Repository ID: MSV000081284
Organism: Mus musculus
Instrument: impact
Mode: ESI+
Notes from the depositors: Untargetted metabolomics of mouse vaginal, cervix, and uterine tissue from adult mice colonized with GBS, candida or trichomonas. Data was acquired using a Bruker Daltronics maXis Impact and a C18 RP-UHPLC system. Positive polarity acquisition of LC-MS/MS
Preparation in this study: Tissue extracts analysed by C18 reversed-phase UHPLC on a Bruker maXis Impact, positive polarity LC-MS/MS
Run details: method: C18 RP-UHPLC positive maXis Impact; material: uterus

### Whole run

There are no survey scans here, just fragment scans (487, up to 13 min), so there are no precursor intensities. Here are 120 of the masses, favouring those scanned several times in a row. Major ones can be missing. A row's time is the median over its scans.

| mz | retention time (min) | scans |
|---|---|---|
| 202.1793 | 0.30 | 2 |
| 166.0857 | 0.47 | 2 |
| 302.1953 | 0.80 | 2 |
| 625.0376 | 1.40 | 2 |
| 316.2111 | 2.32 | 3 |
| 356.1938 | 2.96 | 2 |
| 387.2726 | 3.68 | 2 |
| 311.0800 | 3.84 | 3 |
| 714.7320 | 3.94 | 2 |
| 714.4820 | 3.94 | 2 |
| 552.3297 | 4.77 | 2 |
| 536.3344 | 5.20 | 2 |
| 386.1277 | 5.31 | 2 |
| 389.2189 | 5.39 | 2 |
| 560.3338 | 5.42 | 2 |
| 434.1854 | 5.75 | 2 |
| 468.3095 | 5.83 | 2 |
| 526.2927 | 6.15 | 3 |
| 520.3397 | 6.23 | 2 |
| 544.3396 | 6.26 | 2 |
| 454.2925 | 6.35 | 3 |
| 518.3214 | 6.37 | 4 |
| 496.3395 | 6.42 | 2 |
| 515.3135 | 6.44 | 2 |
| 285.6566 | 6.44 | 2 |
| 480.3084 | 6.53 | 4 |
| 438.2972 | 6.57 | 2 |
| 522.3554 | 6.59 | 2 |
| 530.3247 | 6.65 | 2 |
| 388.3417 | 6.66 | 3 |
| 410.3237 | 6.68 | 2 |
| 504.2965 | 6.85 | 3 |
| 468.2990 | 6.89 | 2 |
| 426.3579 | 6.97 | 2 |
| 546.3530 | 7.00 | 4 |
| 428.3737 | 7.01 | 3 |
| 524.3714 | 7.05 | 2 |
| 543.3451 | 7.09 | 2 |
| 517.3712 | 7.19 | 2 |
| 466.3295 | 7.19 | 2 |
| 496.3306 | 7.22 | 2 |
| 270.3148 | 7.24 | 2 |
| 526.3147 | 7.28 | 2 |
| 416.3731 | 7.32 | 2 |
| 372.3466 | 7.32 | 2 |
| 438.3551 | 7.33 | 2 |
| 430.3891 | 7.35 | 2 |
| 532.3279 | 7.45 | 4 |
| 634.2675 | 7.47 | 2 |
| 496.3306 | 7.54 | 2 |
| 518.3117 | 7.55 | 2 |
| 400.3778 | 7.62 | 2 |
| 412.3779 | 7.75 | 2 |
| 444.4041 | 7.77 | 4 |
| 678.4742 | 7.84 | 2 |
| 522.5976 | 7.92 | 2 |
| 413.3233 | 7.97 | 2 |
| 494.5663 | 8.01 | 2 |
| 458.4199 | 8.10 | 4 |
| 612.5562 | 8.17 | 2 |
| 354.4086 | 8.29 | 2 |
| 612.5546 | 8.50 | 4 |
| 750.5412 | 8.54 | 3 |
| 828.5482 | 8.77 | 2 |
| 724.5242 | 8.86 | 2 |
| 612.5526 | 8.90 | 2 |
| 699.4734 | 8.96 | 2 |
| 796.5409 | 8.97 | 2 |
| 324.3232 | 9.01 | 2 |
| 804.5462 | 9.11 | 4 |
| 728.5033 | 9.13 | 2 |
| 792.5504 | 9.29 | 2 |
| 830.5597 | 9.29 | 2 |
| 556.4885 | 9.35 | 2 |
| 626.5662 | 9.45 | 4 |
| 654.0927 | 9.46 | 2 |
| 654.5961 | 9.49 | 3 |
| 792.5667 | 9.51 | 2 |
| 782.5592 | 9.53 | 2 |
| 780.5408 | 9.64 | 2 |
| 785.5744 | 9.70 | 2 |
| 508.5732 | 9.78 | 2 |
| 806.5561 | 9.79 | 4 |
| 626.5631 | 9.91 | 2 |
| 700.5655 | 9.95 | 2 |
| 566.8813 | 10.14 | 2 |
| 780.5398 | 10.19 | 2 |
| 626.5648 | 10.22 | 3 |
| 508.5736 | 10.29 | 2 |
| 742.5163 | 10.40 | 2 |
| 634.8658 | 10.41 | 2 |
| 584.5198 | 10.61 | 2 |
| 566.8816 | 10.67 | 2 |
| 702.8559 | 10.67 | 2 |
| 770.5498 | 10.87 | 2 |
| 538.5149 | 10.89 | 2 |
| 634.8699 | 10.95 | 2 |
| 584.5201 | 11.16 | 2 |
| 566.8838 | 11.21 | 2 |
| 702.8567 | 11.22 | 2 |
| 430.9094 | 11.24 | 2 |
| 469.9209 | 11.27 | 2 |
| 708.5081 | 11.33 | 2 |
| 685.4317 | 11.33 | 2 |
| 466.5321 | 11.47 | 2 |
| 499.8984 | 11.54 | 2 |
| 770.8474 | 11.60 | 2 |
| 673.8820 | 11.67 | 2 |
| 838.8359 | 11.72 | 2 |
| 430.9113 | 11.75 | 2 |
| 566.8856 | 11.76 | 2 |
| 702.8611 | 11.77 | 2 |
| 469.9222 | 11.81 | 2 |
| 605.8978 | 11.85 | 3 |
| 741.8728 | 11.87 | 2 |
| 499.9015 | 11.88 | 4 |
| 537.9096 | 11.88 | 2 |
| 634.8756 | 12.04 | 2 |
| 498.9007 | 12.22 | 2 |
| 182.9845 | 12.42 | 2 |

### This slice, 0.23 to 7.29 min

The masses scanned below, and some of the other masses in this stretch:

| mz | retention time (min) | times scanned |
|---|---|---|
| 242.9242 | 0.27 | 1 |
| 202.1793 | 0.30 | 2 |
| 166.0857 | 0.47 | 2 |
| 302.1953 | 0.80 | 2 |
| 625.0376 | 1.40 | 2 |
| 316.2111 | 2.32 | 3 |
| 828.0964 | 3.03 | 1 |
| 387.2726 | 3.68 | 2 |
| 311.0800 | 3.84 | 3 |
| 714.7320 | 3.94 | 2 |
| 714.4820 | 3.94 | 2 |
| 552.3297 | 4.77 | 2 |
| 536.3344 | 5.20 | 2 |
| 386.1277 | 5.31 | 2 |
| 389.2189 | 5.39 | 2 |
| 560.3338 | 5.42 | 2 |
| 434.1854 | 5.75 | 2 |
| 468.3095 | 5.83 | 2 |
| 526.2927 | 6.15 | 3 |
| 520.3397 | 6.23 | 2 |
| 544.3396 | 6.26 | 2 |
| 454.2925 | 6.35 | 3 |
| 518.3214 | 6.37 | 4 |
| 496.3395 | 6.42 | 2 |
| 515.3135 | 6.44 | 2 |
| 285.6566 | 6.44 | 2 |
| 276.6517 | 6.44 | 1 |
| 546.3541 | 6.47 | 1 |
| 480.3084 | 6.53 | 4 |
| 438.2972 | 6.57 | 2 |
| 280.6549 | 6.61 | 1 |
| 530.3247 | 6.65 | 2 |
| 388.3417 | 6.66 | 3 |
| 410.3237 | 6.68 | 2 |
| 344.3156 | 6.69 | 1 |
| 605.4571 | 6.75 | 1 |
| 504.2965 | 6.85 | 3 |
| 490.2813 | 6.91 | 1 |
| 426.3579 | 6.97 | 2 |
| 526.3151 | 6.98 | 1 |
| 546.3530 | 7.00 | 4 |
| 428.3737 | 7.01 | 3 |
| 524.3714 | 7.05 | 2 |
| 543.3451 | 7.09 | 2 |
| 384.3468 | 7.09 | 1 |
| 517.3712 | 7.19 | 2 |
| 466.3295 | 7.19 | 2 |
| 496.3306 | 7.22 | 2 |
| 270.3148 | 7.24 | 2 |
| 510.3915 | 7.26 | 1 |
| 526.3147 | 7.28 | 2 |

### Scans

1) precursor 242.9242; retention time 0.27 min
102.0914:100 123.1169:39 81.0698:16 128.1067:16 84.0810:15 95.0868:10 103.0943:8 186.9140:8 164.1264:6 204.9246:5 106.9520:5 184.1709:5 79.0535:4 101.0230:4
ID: Unknown.

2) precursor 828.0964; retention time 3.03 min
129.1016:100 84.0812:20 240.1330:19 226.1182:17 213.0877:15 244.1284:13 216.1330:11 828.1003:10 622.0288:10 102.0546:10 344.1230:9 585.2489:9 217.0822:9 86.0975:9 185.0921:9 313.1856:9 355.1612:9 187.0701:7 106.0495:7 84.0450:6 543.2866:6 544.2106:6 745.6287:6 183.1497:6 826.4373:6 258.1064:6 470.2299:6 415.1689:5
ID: By mass alone: 106.0495 C3H8NO3+, 102.0546 C4H8NO2+, 84.0812 C5H10N+. Possible markers: 84.0812 (lysine or pipecolate immonium).

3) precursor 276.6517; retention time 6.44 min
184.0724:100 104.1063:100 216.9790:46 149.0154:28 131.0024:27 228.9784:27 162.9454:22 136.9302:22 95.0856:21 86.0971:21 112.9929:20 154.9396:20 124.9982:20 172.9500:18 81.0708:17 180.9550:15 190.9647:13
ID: Likely inorganic or metal-containing ion. This scan alone may not settle the call.

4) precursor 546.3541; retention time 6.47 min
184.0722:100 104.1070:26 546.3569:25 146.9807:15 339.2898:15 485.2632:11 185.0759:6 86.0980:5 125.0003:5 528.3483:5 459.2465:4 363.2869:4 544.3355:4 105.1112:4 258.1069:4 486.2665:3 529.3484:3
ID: Ion C28H53NO7P+, likely [M+H]+ of C28H52NO7P; structure open. Class: Glycerophospholipids. This scan alone may not settle the call.
Peak assignments: 104.1070 C5H14NO+ | 125.0003 C2H6O4P+ | 339.2898 C21H39O3+ | 546.3569 precursor

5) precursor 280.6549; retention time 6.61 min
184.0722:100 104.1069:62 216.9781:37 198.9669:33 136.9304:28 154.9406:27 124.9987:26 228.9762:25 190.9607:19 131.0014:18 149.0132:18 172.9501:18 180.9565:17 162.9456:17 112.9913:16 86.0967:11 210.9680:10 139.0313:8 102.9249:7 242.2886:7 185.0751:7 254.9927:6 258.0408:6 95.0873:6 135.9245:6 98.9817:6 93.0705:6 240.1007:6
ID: Likely inorganic or metal-containing ion. This scan alone may not settle the call.

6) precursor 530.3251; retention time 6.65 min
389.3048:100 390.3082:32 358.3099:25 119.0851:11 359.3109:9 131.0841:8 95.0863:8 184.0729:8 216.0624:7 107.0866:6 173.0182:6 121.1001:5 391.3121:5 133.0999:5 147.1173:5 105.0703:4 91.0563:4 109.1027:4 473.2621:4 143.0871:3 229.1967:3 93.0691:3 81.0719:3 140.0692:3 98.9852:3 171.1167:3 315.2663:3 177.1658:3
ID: The ion is C27H49NO7P+. Class: Glycerophospholipids. This scan alone may not settle the call.
Peak assignments: 95.0863 C7H11+ | 105.0703 C8H9+ | 119.0851 C9H11+ | 121.1001 C9H13+ | 147.1173 C11H15+ | 216.0624 C5H15NO6P+ | 358.3099 C24H40NO+ | 389.3048 C25H41O3+

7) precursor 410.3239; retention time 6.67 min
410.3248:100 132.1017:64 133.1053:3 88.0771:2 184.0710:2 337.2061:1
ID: Tentative composition C22H45NNaO4+.
Possible structures for C22H45NO4 [M+Na]+ (probability): 2-[bis(2-hydroxyethyl)amino]ethyl hexadecanoate, CCCCCCCCCCCCCCCC(=O)OCCN(CCO)CCO 0.46 | something else 0.54
Peak assignments: 132.1017 C6H14NO2+ | 410.3248 precursor

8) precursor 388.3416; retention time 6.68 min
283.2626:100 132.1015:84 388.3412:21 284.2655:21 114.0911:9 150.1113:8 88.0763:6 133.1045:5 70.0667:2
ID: [M+H]+ of C22H45NO4; probably 2-[bis(2-hydroxyethyl)amino]ethyl hexadecanoate, CCCCCCCCCCCCCCCC(=O)OCCN(CCO)CCO or a near isomer. Class: Fatty Acyls.
Peak assignments: 88.0763 C4H10NO+ | 114.0911 C6H12NO+ | 132.1015 C6H14NO2+ | 150.1113 C6H16NO3+ | 283.2626 C18H35O2+ | 388.3412 precursor

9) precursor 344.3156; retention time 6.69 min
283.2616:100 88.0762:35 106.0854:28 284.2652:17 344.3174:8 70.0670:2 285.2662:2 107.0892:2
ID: Tentatively N,N-bis(2-hydroxyethyl)hexadecanamide, CCCCCCCCCCCCCCCC(=O)N(CCO)CCO or a related isomer (C20H41NO3, [M+H]+). Class: Fatty Acyls.
Possible structures for C20H41NO3 [M+H]+ (probability): N,N-bis(2-hydroxyethyl)hexadecanamide, CCCCCCCCCCCCCCCC(=O)N(CCO)CCO 0.23 | 2-(2-hydroxyethylamino)ethyl hexadecanoate, CCCCCCCCCCCCCCCC(=O)OCCNCCO (in silico) 0.05 | something else 0.72
Peak assignments: 88.0762 C4H10NO+ | 106.0854 C4H12NO2+ | 283.2616 C18H35O2+ (loss of C2H7NO) | 344.3174 precursor

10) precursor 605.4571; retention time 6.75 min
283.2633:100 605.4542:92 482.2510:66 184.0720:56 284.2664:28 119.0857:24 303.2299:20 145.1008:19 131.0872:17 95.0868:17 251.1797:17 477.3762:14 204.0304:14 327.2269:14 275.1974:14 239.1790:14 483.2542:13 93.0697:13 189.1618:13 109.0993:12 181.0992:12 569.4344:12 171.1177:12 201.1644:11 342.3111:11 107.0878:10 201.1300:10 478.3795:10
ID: Mass differences fit 2 H2O to 569.4344. By mass alone: 145.1008 C11H13+, 119.0857 C9H11+, 93.0697 C7H9+.

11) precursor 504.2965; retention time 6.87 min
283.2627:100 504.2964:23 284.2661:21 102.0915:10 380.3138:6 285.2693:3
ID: By mass alone: 102.0915 C5H12NO+. Ranked ion formulas (unconfirmed): C23H47NNaO7S+, score 0.12.

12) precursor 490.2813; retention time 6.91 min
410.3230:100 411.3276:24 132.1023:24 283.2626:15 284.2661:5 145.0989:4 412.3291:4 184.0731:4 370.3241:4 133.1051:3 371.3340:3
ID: Ion C22H45NNaO7S+, likely [M+Na]+ of C22H45NO7S; structure open.
Possible structures for C22H45NO7S [M+Na]+ (probability): CCCCCCCCCCCCCCCC(=O)OCCN(CCO)CCOS(=O)(=O)O (in silico) 0.20 | something else 0.80
Peak assignments: 132.1023 C6H14NO2+ | 283.2626 C18H35O2+ | 410.3230 C22H45NNaO4+ (loss of SO3)

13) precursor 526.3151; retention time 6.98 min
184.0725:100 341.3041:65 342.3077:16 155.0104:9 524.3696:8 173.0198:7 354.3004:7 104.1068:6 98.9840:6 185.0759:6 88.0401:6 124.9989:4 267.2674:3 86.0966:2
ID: A weak lead: LPS 18:0, C24H48NO9P, [M+H]+.
Peak assignments: 88.0401 C3H6NO2+ | 98.9840 H4O4P+ | 104.1068 C5H14NO+ | 124.9989 C2H6O4P+ | 155.0104 C3H8O5P+ | 173.0198 C3H10O6P+ | 341.3041 C21H41O3+ | 354.3004 C21H40NO3+

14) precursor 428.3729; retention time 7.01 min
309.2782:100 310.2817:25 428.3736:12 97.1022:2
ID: Tentatively CCCCCCCCC=CCCCCCCCC(=O)OCC[N+](C)(CCO)CCO or a related isomer (C25H50NO4, [M]+).
Peak assignments: 309.2782 C20H37O2+ | 428.3736 precursor

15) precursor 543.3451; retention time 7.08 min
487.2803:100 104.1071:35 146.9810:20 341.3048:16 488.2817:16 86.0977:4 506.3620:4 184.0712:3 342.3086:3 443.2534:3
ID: Mass differences fit C4H8 to 487.2803. By mass alone: 104.1071 C5H14NO+. Possible markers: 104.1071 (choline).

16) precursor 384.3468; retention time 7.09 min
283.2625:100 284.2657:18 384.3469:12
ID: Tentative composition C23H46NO3+.
Peak assignments: 283.2625 C18H35O2+ | 384.3469 precursor

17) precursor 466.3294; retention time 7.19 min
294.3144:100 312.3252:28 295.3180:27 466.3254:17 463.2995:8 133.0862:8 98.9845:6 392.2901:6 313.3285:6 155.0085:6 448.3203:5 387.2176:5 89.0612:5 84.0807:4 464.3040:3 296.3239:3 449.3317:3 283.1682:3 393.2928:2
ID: Likely the lipid LPE O-18:1 (C23H48NO6P, [M+H]+). This scan alone may not settle the call.
Peak assignments: 84.0807 C5H10N+ | 98.9845 H4O4P+ | 294.3144 C20H40N+ | 312.3252 C20H42NO+ | 392.2901 C20H43NO4P+ (loss of C3H6O2) | 466.3254 precursor

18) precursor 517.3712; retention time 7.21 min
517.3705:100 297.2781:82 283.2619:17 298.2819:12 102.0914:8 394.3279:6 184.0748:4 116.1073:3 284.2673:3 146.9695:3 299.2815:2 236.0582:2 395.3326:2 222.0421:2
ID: Tentative composition C26H54NaO8+. Another ion of the same compound would help confirm this.
Peak assignments: 283.2619 C18H35O2+ | 297.2781 C19H37O2+ | 517.3705 precursor

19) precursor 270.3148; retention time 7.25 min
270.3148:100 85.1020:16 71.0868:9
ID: The ion is C18H40N+. This scan alone may not settle the call.
Peak assignments: 85.1020 C6H13+ | 270.3148 precursor

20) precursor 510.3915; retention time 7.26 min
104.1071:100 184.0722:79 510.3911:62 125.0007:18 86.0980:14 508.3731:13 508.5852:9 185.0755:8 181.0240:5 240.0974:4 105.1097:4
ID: Likely the lipid LPC O-18:0 (C26H56NO6P, [M+H]+).
Peak assignments: 104.1071 C5H14NO+ | 510.3911 precursor

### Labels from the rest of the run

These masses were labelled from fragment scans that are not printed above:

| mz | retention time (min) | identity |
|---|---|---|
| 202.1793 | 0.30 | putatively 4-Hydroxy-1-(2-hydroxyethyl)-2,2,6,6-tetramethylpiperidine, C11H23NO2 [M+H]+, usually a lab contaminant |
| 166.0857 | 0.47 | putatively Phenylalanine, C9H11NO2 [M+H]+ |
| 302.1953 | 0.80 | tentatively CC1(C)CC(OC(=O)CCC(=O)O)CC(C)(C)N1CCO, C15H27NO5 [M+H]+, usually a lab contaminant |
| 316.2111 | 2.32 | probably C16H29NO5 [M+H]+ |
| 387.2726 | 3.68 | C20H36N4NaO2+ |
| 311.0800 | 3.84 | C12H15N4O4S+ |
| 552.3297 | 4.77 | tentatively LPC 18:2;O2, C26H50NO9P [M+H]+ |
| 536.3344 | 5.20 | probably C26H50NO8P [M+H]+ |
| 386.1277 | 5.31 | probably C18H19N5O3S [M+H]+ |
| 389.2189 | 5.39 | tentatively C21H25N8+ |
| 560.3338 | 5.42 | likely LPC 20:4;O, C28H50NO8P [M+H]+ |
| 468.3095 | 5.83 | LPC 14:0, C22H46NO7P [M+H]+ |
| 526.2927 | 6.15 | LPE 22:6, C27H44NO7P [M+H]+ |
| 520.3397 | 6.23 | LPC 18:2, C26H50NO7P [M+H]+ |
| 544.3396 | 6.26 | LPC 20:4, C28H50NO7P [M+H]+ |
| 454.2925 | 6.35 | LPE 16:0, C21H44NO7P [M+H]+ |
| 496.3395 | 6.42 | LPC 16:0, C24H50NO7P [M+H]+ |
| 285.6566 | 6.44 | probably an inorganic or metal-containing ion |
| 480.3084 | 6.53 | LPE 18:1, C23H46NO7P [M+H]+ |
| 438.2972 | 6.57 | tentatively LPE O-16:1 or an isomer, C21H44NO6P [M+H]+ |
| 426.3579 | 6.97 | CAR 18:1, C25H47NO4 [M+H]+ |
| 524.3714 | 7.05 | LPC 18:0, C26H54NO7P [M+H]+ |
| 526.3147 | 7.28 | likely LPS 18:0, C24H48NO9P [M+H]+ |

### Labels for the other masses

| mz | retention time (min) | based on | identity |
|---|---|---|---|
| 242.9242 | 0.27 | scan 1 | unassigned |
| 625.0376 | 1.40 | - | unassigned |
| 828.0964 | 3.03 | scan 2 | unassigned |
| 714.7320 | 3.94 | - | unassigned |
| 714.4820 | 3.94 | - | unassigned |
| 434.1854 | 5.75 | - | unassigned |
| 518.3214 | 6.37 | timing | probably [M+Na]+ of the molecule that gives 496.3395 (LPC 16:0) |
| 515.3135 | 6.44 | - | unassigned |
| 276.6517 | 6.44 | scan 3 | probably an inorganic or metal-containing ion |
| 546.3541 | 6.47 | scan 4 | probably C28H52NO7P [M+H]+ |
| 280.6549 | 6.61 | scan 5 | probably an inorganic or metal-containing ion |
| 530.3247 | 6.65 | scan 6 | probably C27H49NO7P+ |
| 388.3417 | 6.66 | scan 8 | likely 2-[bis(2-hydroxyethyl)amino]ethyl hexadecanoate or an isomer, C22H45NO4 [M+H]+, usually a lab contaminant |
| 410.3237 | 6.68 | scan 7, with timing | probably [M+Na]+ of the molecule that gives 388.3417 (C22H45NO4), usually a lab contaminant |
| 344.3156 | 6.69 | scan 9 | tentatively N,N-bis(2-hydroxyethyl)hexadecanamide or an isomer, C20H41NO3 [M+H]+, usually a lab contaminant |
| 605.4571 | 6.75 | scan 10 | unassigned |
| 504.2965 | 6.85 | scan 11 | unassigned |
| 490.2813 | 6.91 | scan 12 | probably C22H45NO7S [M+Na]+ |
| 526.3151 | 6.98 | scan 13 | tentatively LPS 18:0, C24H48NO9P [M+H]+ |
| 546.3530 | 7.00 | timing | probably [M+Na]+ of the molecule that gives 524.3714 (LPC 18:0) |
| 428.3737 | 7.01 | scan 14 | tentatively CCCCCCCCC=CCCCCCCCC(=O)OCC[N+](C)(CCO)CCO or an isomer, C25H50NO4 [M]+, usually a lab contaminant |
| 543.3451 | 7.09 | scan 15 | unassigned |
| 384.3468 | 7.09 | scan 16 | tentatively C23H46NO3+ |
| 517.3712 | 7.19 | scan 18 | tentatively C26H54NaO8+ |
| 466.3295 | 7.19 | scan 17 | likely LPE O-18:1, C23H48NO6P [M+H]+ |
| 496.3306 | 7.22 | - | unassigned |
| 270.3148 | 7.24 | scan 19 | probably C18H40N+ |
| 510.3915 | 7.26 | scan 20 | likely LPC O-18:0, C26H56NO6P [M+H]+ |

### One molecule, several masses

- At 6.42 min, 2 masses probably come from one molecule, LPC 16:0 (C24H50NO7P): 496.3395 [M+H]+ and 518.3214 [M+Na]+.
- At 6.66 min, 2 masses probably come from one molecule, likely 2-[bis(2-hydroxyethyl)amino]ethyl hexadecanoate or an isomer (C22H45NO4), usually a lab contaminant: 388.3417 [M+H]+ and 410.3237 [M+Na]+.
- At 7.05 min, 2 masses probably come from one molecule, LPC 18:0 (C26H54NO7P): 524.3714 [M+H]+ and 546.3530 [M+Na]+.